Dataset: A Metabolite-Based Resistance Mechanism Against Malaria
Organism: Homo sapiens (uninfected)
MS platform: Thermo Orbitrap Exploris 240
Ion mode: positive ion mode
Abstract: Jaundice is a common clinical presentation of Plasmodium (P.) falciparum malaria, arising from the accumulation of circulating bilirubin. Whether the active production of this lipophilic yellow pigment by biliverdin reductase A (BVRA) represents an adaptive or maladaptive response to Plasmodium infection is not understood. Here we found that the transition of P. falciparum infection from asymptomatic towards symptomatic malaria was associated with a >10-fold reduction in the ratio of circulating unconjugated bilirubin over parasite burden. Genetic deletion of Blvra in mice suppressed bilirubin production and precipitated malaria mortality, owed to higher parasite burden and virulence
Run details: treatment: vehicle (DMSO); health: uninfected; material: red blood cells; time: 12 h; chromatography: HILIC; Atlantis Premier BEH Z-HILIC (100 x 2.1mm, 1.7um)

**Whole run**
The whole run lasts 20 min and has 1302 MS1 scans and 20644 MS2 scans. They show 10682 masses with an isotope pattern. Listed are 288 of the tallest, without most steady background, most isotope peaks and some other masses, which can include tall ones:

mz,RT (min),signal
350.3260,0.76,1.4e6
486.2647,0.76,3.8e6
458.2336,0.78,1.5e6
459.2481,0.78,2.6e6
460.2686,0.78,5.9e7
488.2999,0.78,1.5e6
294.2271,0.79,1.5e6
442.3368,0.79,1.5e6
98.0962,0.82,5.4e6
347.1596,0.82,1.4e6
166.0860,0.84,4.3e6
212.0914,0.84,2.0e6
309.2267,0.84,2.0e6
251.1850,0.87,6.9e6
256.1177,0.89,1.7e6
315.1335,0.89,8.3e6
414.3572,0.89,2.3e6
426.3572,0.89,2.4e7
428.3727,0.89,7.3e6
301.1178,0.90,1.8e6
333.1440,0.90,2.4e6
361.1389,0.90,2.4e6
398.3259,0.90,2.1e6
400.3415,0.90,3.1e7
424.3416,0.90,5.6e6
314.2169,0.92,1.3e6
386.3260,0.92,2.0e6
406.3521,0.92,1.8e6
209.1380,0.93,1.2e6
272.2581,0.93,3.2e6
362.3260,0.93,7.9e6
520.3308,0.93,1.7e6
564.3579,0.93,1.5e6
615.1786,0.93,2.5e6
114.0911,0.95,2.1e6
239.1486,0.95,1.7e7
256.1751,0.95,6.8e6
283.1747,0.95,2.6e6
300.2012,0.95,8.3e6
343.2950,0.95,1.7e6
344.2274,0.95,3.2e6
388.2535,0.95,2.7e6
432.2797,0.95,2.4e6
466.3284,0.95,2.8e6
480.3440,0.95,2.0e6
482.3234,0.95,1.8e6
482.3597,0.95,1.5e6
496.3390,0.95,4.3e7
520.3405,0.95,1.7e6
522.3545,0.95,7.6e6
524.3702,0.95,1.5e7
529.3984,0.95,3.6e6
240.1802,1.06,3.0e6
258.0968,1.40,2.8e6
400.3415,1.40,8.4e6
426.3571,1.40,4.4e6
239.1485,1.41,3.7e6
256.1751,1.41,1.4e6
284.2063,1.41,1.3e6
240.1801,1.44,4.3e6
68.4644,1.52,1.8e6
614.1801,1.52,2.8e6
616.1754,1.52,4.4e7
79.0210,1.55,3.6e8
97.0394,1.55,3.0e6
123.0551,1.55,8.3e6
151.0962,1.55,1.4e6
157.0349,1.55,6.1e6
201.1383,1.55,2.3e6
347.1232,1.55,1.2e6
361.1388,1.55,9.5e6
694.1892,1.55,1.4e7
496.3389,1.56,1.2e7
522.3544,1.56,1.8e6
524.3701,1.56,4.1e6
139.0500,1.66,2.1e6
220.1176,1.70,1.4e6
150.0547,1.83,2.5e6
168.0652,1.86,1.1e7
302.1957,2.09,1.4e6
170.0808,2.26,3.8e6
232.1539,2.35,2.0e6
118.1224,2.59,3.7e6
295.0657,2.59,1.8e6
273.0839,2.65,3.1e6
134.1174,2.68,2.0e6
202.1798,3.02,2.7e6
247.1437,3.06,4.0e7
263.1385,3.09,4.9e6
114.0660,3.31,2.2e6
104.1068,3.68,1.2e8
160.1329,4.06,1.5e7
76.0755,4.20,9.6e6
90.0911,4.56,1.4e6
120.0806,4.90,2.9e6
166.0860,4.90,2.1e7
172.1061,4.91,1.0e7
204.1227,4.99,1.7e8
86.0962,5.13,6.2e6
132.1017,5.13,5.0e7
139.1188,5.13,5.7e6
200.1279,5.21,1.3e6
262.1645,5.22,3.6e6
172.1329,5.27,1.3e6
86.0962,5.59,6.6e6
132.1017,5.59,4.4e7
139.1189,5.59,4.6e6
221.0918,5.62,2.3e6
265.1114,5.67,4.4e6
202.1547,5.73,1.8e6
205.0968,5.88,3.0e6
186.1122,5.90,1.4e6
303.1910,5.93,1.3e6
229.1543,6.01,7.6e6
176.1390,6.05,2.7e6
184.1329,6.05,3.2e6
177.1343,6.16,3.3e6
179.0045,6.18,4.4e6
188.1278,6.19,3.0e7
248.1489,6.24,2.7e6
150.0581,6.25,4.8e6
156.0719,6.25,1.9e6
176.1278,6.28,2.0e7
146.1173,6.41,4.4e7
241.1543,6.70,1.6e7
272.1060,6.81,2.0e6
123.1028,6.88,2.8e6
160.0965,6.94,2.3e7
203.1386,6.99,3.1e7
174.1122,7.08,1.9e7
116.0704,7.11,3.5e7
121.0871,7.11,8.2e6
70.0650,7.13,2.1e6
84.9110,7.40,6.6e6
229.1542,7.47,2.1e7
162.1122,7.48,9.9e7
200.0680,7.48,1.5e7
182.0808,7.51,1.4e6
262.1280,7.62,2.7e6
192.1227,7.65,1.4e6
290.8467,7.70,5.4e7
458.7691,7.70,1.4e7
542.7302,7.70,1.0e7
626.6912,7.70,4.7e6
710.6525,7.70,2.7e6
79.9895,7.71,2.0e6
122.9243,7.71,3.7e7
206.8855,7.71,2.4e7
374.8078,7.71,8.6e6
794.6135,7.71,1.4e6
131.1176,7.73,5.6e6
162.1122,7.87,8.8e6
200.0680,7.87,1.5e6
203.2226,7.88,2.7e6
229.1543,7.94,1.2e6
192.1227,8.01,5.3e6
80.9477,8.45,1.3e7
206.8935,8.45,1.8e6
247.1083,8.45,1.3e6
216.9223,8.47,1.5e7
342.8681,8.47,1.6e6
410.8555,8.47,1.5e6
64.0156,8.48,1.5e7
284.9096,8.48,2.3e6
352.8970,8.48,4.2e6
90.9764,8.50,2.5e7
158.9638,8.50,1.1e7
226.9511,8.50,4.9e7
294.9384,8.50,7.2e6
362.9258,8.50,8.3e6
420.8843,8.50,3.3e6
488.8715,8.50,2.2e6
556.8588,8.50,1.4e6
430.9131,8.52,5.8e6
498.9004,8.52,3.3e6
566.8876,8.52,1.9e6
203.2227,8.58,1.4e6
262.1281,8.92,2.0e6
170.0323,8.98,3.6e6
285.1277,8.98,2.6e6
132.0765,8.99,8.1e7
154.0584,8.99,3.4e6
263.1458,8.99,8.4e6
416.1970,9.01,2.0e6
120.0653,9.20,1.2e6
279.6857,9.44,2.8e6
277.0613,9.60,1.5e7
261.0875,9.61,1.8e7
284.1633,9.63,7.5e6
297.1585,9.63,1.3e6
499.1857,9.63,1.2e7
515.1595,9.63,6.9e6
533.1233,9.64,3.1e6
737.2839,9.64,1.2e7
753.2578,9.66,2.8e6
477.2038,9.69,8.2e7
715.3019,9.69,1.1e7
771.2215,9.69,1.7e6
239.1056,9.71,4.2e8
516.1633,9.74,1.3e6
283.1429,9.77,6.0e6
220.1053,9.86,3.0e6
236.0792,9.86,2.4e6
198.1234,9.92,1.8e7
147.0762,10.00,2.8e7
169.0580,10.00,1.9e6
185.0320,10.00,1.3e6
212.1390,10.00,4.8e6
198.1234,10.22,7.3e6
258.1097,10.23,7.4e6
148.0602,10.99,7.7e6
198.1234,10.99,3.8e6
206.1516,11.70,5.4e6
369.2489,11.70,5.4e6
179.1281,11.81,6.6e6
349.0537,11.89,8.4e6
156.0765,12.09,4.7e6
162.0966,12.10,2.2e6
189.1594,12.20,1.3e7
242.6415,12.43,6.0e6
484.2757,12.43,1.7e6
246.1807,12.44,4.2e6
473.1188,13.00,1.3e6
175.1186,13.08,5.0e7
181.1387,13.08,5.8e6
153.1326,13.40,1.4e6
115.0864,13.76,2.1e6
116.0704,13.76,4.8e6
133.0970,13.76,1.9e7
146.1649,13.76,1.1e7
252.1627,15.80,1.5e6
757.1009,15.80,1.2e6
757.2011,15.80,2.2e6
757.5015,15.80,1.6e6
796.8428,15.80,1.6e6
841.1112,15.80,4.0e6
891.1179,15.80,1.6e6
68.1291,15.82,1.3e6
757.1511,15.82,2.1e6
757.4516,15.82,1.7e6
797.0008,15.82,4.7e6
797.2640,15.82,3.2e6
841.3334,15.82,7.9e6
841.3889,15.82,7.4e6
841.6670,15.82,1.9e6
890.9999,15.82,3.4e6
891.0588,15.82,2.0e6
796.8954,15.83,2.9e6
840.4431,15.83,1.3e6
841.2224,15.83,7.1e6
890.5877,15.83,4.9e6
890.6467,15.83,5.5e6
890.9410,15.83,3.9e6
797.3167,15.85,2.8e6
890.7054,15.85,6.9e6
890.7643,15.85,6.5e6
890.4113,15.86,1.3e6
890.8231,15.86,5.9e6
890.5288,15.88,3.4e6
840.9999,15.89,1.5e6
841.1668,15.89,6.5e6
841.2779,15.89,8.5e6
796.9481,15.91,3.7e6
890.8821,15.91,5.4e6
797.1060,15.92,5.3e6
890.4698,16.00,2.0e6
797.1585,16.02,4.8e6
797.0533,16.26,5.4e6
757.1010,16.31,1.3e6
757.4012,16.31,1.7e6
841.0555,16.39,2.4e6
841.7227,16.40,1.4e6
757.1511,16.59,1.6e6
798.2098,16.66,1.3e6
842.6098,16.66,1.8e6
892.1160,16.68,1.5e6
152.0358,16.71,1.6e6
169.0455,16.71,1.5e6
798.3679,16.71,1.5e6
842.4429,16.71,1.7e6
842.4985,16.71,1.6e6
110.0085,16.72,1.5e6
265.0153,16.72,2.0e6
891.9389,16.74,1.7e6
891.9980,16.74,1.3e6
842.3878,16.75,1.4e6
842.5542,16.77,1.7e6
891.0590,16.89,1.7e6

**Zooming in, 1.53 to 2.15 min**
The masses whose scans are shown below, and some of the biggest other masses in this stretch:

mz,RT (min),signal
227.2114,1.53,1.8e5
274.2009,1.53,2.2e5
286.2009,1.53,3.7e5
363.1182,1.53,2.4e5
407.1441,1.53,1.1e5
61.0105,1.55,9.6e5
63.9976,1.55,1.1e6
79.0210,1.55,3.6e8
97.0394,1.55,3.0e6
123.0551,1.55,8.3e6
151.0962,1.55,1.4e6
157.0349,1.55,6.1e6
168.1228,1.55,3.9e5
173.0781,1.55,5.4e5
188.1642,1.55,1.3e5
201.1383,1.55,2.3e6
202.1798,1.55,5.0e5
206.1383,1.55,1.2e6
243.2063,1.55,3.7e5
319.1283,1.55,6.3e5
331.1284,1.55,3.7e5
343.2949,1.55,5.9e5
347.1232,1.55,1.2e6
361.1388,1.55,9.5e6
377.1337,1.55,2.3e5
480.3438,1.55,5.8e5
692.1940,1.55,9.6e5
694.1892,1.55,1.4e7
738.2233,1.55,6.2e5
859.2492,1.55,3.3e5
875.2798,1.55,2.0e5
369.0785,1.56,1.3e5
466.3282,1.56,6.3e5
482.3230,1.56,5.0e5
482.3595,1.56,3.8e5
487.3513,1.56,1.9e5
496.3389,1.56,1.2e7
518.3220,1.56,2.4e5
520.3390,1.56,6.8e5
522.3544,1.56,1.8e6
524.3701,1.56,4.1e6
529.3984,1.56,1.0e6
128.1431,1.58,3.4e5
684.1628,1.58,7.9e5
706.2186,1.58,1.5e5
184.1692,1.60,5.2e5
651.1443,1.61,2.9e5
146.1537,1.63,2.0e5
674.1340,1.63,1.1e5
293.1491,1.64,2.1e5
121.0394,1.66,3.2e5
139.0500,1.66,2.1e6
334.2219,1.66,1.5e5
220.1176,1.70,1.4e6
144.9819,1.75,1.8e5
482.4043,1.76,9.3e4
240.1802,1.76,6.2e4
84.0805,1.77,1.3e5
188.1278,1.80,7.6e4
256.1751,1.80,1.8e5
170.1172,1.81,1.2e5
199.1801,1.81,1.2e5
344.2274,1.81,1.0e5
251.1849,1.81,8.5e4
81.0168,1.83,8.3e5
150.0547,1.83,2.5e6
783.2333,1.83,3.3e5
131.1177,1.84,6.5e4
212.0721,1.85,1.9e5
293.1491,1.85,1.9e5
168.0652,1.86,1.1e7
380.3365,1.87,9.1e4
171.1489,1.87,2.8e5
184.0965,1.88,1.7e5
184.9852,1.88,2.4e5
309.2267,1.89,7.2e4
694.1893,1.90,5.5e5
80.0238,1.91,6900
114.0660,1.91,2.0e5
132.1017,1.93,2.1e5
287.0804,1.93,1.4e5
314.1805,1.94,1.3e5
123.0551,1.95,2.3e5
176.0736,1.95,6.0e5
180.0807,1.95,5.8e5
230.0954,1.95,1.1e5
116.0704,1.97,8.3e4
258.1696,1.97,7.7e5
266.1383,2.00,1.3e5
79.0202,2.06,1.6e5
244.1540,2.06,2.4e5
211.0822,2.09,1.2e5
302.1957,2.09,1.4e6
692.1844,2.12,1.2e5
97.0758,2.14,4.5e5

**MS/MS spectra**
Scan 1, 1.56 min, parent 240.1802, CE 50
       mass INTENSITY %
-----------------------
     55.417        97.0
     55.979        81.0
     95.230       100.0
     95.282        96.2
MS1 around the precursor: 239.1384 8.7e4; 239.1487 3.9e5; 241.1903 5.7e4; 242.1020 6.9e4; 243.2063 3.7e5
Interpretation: Tentative composition C10H26NO5+. A better scan would help confirm this.

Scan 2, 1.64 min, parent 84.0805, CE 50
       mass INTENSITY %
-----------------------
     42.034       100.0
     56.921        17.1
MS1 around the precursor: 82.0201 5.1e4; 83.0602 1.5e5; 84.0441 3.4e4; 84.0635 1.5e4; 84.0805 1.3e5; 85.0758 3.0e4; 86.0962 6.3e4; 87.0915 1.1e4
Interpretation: The ion is C5H10N+. May be an in-source fragment. Estimated probability 0.91.
Fragment ions:
- 42.034 C2H4N+ (C3H6 lost)

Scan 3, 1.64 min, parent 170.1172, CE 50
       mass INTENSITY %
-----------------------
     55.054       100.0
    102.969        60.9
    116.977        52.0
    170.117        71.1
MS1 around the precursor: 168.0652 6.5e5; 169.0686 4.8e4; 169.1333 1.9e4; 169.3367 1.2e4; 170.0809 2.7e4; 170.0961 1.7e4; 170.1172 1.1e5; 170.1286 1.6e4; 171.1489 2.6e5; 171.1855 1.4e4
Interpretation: The ion is C9H16NO2+.

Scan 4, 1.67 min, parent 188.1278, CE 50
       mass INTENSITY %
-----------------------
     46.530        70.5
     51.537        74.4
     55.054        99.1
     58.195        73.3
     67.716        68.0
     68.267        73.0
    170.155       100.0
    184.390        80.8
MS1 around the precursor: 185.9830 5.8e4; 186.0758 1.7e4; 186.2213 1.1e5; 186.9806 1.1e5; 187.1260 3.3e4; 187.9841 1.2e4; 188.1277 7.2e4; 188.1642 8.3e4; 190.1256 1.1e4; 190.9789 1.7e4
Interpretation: The ion is C9H18NO3+. A better scan would help confirm this. Some main peaks are unassigned, so the spectrum may be mixed. The spectrum may be mixed.

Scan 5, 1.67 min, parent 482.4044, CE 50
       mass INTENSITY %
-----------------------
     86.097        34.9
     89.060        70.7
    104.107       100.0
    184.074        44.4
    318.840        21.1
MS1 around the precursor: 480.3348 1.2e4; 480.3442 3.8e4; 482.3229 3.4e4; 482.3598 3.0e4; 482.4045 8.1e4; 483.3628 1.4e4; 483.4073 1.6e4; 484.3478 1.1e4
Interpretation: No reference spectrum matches. No confident formula. By mass alone: 104.107 C5H14NO+, 89.060 C4H9O2+, 86.097 C5H12N+. Often a marker: 104.107 (choline), 89.060 (polyethylene glycol unit); isomers are possible.

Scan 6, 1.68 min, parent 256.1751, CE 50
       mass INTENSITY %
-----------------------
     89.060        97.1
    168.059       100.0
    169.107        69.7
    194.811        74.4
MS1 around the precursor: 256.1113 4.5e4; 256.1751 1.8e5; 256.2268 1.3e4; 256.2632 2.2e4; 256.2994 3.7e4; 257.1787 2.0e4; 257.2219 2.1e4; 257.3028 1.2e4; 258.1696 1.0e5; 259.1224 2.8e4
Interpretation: The ion is C10H26NO6+. Another ion of the same compound would help confirm this.

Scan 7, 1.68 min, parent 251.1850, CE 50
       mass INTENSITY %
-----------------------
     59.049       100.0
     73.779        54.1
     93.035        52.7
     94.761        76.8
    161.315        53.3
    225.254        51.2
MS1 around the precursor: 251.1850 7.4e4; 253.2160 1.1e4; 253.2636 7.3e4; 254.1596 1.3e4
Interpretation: Tentative composition C12H27O5+. Some main peaks are unassigned, so the spectrum may be mixed.

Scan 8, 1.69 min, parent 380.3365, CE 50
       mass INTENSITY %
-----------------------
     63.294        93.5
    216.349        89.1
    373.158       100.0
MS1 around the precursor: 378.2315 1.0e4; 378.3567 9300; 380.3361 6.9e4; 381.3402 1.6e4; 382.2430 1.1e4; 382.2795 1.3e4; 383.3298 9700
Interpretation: Tentative composition C20H46NO5+. A better scan would help confirm this. Some main peaks are unassigned, so the spectrum may be mixed.

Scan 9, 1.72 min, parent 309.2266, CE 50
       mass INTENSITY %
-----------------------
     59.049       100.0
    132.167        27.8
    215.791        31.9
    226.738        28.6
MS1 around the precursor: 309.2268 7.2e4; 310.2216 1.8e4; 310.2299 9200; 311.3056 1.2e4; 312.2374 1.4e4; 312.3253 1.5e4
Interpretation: The ion is C15H33O6+. Estimated probability 0.95.
Fragment ions:
- 59.049 C3H7O+
Structure candidates for C15H32O6 [M+H]+, most likely first:
- PPG (5), CC(O)COC(C)COC(C)COC(C)COC(C)CO: 42%
- other: 58%

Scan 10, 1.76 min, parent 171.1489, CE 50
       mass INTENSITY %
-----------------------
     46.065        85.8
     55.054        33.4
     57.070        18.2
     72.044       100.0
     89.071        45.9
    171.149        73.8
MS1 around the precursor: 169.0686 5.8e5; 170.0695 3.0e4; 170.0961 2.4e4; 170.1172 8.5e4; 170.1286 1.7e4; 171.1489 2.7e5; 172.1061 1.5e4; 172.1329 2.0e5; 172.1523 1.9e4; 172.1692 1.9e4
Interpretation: Likely formula C9H18N2O ([M+H]+, ion C9H19N2O+). Estimated probability 0.99. Likely class: Organic carbonic acids and derivatives.
Fragment ions:
- 171.149 C9H19N2O+ precursor
- 89.071 C3H9N2O+ (C6H10 lost)
- 72.044 C3H6NO+ (C6H13N lost)
- 57.070 C4H9+
- 55.054 C4H7+
- 46.065 C2H8N+
Structure candidates for C9H18N2O [M+H]+, most likely first:
- 3-Cyclohexyl-1,1-dimethylurea, CN(C)C(=O)NC1CCCCC1: 19%
- other: 81%

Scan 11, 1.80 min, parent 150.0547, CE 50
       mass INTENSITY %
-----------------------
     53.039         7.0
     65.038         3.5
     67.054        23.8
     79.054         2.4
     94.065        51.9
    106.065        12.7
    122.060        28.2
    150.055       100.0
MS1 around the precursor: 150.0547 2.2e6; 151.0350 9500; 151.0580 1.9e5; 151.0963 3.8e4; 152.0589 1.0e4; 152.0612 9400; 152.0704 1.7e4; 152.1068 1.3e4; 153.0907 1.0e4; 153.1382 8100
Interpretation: The ion is C8H8NO2+. Estimated probability 1.00. Likely class: Pyridines and derivatives.
Fragment ions:
- 150.055 C8H8NO2+ precursor
- 122.060 C7H8NO+ (CO lost)
- 106.065 C7H8N+ (CO2 lost)
- 94.065 C6H8N+ (C2O2 lost)
- 79.054 C6H7+ (C2HNO2 lost)
- 67.054 C5H7+ (C3HNO2 lost)
- 65.038 C5H5+ (C3H3NO2 lost)
- 53.039 C4H5+ (C4H3NO2 lost)

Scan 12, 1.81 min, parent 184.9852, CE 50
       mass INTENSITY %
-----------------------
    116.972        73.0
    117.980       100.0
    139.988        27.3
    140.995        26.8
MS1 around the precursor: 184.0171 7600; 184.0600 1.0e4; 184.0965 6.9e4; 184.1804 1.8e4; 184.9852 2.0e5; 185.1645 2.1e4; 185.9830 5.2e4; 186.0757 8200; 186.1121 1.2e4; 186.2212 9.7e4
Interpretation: Likely inorganic or metal-containing ion. Estimated probability 0.65.

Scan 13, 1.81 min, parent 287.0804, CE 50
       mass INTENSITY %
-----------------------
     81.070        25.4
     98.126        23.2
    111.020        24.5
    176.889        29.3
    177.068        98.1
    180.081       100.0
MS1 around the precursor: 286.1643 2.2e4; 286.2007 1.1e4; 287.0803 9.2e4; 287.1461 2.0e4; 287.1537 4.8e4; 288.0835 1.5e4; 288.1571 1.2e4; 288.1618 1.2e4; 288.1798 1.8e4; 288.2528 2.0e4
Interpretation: Tentative composition C9H21O6P2+. Some main peaks are unassigned, so the spectrum may be mixed.

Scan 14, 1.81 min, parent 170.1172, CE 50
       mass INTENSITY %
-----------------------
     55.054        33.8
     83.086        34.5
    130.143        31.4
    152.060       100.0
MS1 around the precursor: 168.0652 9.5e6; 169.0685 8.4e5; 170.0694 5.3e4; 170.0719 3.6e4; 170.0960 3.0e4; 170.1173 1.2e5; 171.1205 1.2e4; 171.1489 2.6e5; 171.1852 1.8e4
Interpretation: The ion is C9H16NO2+. Some main peaks are unassigned, so the spectrum may be mixed. The spectrum may be mixed.

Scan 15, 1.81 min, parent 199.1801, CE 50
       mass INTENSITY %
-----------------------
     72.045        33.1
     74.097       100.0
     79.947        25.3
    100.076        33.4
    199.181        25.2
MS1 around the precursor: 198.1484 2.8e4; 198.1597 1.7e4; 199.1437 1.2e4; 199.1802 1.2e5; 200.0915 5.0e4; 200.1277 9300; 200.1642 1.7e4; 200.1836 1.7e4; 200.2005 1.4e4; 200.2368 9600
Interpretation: Likely formula C11H22N2O ([M+H]+, ion C11H23N2O+). Estimated probability 0.93.
Fragment ions:
- 199.181 C11H23N2O+ precursor
- 100.076 C5H10NO+ (C6H13N lost)
- 74.097 C4H12N+
- 72.045 C3H6NO+
Structure candidates for C11H22N2O [M+H]+, most likely first:
- 3-cyclohexyl-1,1-diethylurea, CCN(CC)C(=O)NC1CCCCC1: 20%
- other: 80%

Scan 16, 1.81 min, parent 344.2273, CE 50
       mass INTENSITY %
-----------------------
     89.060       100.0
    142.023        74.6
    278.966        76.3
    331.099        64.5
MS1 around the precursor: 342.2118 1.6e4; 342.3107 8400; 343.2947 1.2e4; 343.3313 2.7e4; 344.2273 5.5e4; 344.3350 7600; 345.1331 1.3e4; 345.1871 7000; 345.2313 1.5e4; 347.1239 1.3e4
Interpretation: Tentatively heptaethylene glycol, OCCOCCOCCOCCOCCOCCOCCO (C14H30O8, [M+NH4]+). Some main peaks are unassigned, so the spectrum may be mixed.

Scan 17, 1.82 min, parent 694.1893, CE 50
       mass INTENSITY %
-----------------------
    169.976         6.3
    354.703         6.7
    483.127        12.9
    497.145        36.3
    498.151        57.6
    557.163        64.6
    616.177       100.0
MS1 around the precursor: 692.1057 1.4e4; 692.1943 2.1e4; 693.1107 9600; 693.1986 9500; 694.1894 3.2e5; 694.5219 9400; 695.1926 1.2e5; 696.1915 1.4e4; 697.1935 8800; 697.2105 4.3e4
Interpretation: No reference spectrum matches. Ranked ion formulas (unconfirmed): C31H37NO15P+, score 0.30; C33H37KNO13+, score 0.13.

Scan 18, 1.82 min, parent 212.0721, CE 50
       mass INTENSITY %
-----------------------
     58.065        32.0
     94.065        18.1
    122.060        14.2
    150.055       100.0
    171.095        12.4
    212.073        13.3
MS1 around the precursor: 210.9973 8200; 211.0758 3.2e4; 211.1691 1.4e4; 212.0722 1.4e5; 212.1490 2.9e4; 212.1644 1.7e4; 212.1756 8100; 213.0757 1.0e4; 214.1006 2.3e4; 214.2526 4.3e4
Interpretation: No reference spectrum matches. No confident formula. By mass alone: 94.065 C6H8N+, 58.065 C3H8N+.

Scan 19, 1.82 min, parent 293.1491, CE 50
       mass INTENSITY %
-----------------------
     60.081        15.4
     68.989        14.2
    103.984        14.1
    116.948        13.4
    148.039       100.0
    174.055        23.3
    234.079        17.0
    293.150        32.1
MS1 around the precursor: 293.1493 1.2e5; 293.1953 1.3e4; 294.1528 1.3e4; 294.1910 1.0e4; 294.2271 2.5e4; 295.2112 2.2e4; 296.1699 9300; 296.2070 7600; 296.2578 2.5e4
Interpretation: The ion is C15H21N2O4+. Estimated probability 0.98.
Fragment ions:
- 293.150 C15H21N2O4+ precursor
- 174.055 C10H8NO2+
- 148.039 C8H6NO2+
- 60.081 C3H10N+

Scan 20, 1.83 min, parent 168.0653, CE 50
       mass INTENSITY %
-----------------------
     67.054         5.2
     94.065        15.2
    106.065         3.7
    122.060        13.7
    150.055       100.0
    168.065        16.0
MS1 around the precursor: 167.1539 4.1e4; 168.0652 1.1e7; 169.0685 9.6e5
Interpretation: Likely formula C8H9NO3 ([M+H]+, ion C8H10NO3+). Estimated probability 1.00.
Fragment ions:
- 168.065 C8H10NO3+ precursor
- 150.055 C8H8NO2+ (H2O lost)
- 122.060 C7H8NO+ (CH2O2 lost)
- 94.065 C6H8N+ (C2H2O3 lost)
- 67.054 C5H7+
Structure candidates for C8H9NO3 [M+H]+, most likely first:
- Pyridoxal, Cc1ncc(CO)c(C=O)c1O: 15%
- other: 85%

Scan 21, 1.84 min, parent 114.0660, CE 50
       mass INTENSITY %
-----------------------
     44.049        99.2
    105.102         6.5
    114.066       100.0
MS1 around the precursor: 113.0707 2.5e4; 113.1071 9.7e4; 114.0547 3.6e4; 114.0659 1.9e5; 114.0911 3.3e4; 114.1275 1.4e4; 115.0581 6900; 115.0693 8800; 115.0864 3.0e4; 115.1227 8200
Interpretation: Likely formula C4H7N3O ([M+H]+, ion C4H8N3O+). A better scan would help confirm this. Estimated probability 0.79.
Fragment ions:
- 114.066 C4H8N3O+ precursor
- 44.049 C2H6N+ (C2H2N2O lost)
Structure candidates for C4H7N3O [M+H]+, most likely first:
- Creatinine, CN1CC(=O)NC1=N: 33%
- other: 67%

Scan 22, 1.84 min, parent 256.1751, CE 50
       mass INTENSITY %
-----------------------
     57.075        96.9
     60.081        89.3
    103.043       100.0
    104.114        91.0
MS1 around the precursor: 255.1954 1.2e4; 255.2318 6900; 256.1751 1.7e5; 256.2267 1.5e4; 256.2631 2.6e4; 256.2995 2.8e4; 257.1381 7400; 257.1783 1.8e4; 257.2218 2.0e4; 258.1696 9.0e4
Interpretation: The ion is C10H26NO6+. Another ion of the same compound would help confirm this.

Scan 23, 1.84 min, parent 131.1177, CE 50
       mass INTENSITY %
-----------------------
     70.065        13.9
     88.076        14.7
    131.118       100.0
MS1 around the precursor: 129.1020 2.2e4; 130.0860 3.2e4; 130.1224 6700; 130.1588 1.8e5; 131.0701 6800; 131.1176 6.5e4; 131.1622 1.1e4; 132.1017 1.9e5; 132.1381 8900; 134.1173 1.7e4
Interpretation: The ion is C6H15N2O+. A better scan would help confirm this. Estimated probability 0.98.
Fragment ions:
- 131.118 C6H15N2O+ precursor
- 88.076 C4H10NO+ (C2H5N lost)
- 70.065 C4H8N+ (C2H7NO lost)

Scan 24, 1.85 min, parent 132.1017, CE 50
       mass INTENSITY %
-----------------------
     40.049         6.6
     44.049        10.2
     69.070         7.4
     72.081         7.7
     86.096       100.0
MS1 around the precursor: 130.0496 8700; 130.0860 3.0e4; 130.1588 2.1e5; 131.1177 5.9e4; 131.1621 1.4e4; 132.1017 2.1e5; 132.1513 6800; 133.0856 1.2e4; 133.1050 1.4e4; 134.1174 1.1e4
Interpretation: Tentatively Leucine, CC(C)CC(N)C(=O)O or a related isomer (C6H13NO2, [M+H]+). Estimated probability 0.54.
Fragment ions:
- 86.096 C5H12N+ (CH2O2 lost)
- 72.081 C4H10N+ (C2H4O2 lost)
- 69.070 C5H9+ (CH5NO2 lost)
- 44.049 C2H6N+ (C4H8O2 lost)

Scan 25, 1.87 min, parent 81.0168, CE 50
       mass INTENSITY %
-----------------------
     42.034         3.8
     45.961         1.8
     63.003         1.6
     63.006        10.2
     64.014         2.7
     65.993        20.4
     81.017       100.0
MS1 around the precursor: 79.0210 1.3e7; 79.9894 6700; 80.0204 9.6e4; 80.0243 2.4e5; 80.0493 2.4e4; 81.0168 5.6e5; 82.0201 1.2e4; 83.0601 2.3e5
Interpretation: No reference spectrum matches. No confident formula. Neutral losses: H2O to 63.006. By mass alone: 42.034 C2H4N+.

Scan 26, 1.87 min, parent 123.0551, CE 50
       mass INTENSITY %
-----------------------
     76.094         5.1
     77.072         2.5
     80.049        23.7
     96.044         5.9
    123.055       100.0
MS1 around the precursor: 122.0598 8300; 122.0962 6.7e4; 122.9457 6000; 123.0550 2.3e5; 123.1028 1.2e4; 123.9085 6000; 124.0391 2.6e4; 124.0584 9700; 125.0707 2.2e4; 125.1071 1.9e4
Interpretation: Tentatively Isonicotinamide, NC(=O)c1ccncc1 or a related isomer (C6H6N2O, [M+H]+). Estimated probability 0.53.
Fragment ions:
- 123.055 C6H7N2O+ precursor
- 96.044 C5H6NO+ (HCN lost)
- 80.049 C5H6N+ (HNCO lost)

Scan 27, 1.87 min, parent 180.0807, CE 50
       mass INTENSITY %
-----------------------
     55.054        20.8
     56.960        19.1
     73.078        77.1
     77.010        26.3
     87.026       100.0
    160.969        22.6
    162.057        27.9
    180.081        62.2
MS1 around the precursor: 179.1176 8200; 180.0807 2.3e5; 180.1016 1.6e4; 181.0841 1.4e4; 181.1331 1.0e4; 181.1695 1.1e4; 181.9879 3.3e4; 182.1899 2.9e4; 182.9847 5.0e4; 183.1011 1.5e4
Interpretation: Tentative composition C13H10N+. May be an in-source fragment. Some main peaks are unassigned, so the spectrum may be mixed.

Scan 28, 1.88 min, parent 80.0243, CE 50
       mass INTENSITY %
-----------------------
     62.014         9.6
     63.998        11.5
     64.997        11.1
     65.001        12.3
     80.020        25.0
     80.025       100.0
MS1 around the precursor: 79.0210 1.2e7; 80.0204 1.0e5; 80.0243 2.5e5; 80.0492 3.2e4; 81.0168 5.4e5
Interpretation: The ion is C2H7OS+. The selected precursor is its M+1 isotope peak.

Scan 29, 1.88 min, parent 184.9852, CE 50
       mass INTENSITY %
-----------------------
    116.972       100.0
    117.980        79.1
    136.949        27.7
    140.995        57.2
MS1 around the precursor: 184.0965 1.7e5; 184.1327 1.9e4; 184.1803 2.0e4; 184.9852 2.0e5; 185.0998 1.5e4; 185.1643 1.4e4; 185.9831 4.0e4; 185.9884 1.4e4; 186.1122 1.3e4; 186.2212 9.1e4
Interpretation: Likely inorganic or metal-containing ion. Estimated probability 0.65.

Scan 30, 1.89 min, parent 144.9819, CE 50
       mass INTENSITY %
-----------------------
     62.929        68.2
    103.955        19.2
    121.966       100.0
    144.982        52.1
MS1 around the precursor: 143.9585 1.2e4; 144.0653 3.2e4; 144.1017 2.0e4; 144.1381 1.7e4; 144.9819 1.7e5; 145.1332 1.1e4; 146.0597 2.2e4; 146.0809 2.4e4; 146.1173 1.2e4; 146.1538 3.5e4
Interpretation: Likely inorganic or metal-containing ion. A better scan would help confirm this. Estimated probability 0.78.

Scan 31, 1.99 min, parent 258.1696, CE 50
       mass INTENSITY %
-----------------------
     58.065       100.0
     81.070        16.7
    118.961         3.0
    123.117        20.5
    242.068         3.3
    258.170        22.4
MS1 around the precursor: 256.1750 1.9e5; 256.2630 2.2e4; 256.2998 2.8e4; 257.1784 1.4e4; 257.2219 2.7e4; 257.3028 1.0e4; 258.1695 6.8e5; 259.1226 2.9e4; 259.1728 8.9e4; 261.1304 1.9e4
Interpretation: The ion is C13H24NO4+. Estimated probability 1.00.
Fragment ions:
- 258.170 C13H24NO4+ precursor
- 123.117 C9H15+
- 81.070 C6H9+
- 58.065 C3H8N+

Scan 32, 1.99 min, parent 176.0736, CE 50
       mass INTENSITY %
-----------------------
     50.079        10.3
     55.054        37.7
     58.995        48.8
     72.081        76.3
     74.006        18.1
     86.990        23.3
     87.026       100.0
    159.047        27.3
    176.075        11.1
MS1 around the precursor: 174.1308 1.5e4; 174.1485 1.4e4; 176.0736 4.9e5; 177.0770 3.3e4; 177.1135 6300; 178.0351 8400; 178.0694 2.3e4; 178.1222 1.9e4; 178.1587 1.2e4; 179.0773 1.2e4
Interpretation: The ion is C7H14NO2S+. Estimated probability 1.00. Likely class: Carboxylic acids and derivatives.
Fragment ions:
- 176.075 C7H14NO2S+ precursor
- 159.047 C7H11O2S+ (NH3 lost)
- 87.026 C4H7S+ (C3H7NO2 lost)
- 86.990 C3H3OS+ (C4H11NO lost)
- 74.006 C2H4NS+
- 72.081 C4H10N+
- 58.995 C2H3S+
- 55.054 C4H7+

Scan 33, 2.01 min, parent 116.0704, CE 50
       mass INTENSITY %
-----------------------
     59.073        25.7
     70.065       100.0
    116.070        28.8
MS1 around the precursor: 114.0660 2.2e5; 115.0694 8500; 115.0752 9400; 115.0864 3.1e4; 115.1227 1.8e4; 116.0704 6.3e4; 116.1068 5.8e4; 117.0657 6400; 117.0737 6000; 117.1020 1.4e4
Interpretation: Proline, O=C(O)C1CCCN1; C5H9NO2, [M+H]+. No standard was run. Estimated probability 0.91.
Fragment ions:
- 116.070 C5H10NO2+ precursor
- 70.065 C4H8N+ pyrrolinium (proline/pyrrolidine immonium)
Structure candidates for C5H9NO2 [M+H]+, most likely first:
- Proline, O=C(O)C1CCCN1: 91%
- other: 9%

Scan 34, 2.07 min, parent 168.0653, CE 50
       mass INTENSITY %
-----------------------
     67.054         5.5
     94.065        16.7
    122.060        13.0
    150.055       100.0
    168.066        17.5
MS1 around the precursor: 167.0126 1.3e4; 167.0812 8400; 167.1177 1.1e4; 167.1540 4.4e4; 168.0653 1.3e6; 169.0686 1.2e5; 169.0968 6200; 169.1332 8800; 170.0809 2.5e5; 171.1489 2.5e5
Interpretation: Likely formula C8H9NO3 ([M+H]+, ion C8H10NO3+). Estimated probability 1.00.
Fragment ions:
- 168.066 C8H10NO3+ precursor
- 150.055 C8H8NO2+ (H2O lost)
- 122.060 C7H8NO+ (CH2O2 lost)
- 94.065 C6H8N+ (C2H2O3 lost)
- 67.054 C5H7+
Structure candidates for C8H9NO3 [M+H]+, most likely first:
- Pyridoxal, Cc1ncc(CO)c(C=O)c1O: 15%
- other: 85%

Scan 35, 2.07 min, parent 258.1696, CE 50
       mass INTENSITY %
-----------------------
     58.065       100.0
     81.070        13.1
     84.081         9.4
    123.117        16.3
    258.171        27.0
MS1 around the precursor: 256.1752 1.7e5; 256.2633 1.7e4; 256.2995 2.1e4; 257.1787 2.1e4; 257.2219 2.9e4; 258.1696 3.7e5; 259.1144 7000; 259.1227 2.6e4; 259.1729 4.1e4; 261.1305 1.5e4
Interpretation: Likely formula C13H23NO4 ([M+H]+, ion C13H24NO4+). Estimated probability 0.99.
Fragment ions:
- 258.171 C13H24NO4+ precursor
- 123.117 C9H15+
- 84.081 C5H10N+
- 81.070 C6H9+
- 58.065 C3H8N+
Structure candidates for C13H23NO4 [M+H]+, most likely first:
- 4-oxo-4-(2,2,6,6-tetramethylpiperidin-4-yl)oxybutanoic acid, CC1(C)CC(OC(=O)CCC(=O)O)CC(C)(C)N1: 39%
- COC(=O)CC(=O)OC1CC(C)(C)NC(C)(C)C1: 7%
- other: 54%

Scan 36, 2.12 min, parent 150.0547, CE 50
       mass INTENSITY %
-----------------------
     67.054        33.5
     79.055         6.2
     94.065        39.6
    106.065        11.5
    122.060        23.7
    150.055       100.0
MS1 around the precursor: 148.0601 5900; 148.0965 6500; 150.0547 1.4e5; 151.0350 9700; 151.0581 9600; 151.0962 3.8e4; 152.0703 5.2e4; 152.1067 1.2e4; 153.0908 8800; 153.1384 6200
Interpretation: This mass peaks at the same time as that of scan 20, and together they fit one molecule, C8H9NO3, as [M+H]+ there and [M+H-H2O]+ here. So this ion is probably C8H8NO2+.
Fragment ions:
- 150.055 C8H8NO2+ precursor
- 122.060 C7H8NO+ (CO lost)
- 106.065 C7H8N+ (CO2 lost)
- 94.065 C6H8N+ (C2O2 lost)
- 79.055 C6H7+ (C2HNO2 lost)
- 67.054 C5H7+ (C3HNO2 lost)

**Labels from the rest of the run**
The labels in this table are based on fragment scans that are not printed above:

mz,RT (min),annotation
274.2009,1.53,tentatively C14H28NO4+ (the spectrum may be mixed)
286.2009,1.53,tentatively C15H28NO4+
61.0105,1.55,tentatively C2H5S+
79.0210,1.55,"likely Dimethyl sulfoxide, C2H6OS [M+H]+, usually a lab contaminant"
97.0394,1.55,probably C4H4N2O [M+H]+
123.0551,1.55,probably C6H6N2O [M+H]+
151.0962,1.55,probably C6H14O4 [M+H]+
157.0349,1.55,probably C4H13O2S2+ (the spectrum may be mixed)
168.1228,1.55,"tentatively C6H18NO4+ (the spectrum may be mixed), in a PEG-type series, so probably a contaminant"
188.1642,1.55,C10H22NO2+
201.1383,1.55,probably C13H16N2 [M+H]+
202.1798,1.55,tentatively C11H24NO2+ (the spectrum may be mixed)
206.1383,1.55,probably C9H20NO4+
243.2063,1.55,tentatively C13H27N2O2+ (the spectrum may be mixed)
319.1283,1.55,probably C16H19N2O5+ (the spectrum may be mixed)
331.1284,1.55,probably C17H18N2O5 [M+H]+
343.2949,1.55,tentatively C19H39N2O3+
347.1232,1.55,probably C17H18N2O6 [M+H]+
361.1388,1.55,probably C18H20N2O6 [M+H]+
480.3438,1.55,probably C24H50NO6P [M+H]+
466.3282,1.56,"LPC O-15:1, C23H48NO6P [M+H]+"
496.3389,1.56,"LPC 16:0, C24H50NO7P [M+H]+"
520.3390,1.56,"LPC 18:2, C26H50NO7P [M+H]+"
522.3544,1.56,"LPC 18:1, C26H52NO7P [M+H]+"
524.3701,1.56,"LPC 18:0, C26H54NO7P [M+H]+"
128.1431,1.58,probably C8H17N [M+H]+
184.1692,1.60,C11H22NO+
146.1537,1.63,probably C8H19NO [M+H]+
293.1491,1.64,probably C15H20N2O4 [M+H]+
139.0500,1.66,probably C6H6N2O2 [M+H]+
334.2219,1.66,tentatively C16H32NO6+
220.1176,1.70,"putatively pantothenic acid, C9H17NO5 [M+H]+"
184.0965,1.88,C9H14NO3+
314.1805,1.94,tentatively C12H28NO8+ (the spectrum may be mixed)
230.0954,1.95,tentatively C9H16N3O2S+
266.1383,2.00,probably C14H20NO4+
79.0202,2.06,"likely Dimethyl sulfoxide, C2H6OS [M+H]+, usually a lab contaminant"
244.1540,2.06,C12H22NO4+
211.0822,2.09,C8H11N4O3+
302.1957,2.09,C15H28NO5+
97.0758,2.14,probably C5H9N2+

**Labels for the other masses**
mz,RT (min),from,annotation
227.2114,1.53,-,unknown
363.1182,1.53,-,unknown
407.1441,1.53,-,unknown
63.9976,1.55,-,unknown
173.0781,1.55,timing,probably [M+Na]+ of the molecule that gives 151.0962 (C6H14O4)
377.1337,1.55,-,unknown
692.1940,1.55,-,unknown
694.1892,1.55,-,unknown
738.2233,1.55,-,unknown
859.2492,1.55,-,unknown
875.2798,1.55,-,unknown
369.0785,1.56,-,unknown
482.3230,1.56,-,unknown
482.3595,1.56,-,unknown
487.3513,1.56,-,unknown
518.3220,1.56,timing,probably [M+Na]+ of the molecule that gives 496.3389 (LPC 16:0)
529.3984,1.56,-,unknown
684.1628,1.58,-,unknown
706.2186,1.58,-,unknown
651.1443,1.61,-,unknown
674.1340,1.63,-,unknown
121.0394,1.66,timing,probably [M+H-H2O]+ of the molecule that gives 139.0500 (C6H6N2O2)
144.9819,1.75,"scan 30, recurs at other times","probably an inorganic or metal-containing ion (perhaps background, or a peak's tail)"
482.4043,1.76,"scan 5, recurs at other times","unknown (perhaps background, or a peak's tail)"
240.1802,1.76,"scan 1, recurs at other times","tentatively C10H26NO5+ (perhaps background, or a peak's tail)"
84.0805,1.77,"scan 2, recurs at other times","C5H10N+ (perhaps background, or a peak's tail)"
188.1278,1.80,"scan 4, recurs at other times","probably C9H18NO3+ (the spectrum may be mixed) (perhaps background, or a peak's tail)"
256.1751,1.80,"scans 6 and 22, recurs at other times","probably C10H26NO6+ (perhaps background, or a peak's tail)"
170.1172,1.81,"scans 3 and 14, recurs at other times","probably C9H16NO2+ (perhaps background, or a peak's tail)"
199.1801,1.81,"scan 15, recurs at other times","probably C11H22N2O [M+H]+ (perhaps background, or a peak's tail)"
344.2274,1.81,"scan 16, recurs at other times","tentatively heptaethylene glycol, C14H30O8 [M+NH4]+ (the spectrum may be mixed), usually a lab contaminant (perhaps background, or a peak's tail)"
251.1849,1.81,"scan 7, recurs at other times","tentatively C12H27O5+ (the spectrum may be mixed) (perhaps background, or a peak's tail)"
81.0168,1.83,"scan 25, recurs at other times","unknown (perhaps background, or a peak's tail)"
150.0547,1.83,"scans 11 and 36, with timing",probably [M+H-H2O]+ of the molecule that gives 168.0652 (C8H9NO3)
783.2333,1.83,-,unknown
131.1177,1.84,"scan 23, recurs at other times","probably C6H15N2O+ (perhaps background, or a peak's tail)"
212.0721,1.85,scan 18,unknown
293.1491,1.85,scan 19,C15H21N2O4+
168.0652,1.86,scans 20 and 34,probably C8H9NO3 [M+H]+
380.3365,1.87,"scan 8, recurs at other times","tentatively C20H46NO5+ (the spectrum may be mixed) (perhaps background, or a peak's tail)"
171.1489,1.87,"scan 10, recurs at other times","probably C9H18N2O [M+H]+ (perhaps background, or a peak's tail)"
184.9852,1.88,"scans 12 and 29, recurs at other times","probably an inorganic or metal-containing ion (perhaps background, or a peak's tail)"
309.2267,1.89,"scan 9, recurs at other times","C15H33O6+ (perhaps background, or a peak's tail)"
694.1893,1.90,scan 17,unknown
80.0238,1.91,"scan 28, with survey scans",probably an isotope peak of 79.0202
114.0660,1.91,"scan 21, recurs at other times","probably C4H7N3O [M+H]+ (perhaps background, or a peak's tail)"
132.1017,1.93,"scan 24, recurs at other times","tentatively Leucine or an isomer, C6H13NO2 [M+H]+ (perhaps background, or a peak's tail)"
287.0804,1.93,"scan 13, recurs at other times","tentatively C9H21O6P2+ (the spectrum may be mixed) (perhaps background, or a peak's tail)"
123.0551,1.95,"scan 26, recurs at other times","tentatively Isonicotinamide or an isomer, C6H6N2O [M+H]+ (perhaps background, or a peak's tail)"
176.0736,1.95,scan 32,C7H14NO2S+
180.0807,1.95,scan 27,tentatively C13H10N+ (the spectrum may be mixed)
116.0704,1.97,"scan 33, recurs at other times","Proline, C5H9NO2 [M+H]+ (perhaps background, or a peak's tail)"
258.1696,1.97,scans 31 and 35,probably C13H23NO4 [M+H]+
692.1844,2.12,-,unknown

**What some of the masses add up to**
- At 1.55 min, 2 masses probably come from one molecule, C6H14O4: 151.0962 [M+H]+ and 173.0781 [M+Na]+.
- At 1.56 min, 2 masses probably come from one molecule, LPC 16:0 (C24H50NO7P): 496.3389 [M+H]+ and 518.3220 [M+Na]+.
- At 1.66 min, 2 masses probably come from one molecule, C6H6N2O2: 139.0500 [M+H]+ and 121.0394 [M+H-H2O]+.
- At 1.86 min, 2 masses probably come from one molecule, C8H9NO3: 168.0652 [M+H]+ and 150.0547 [M+H-H2O]+.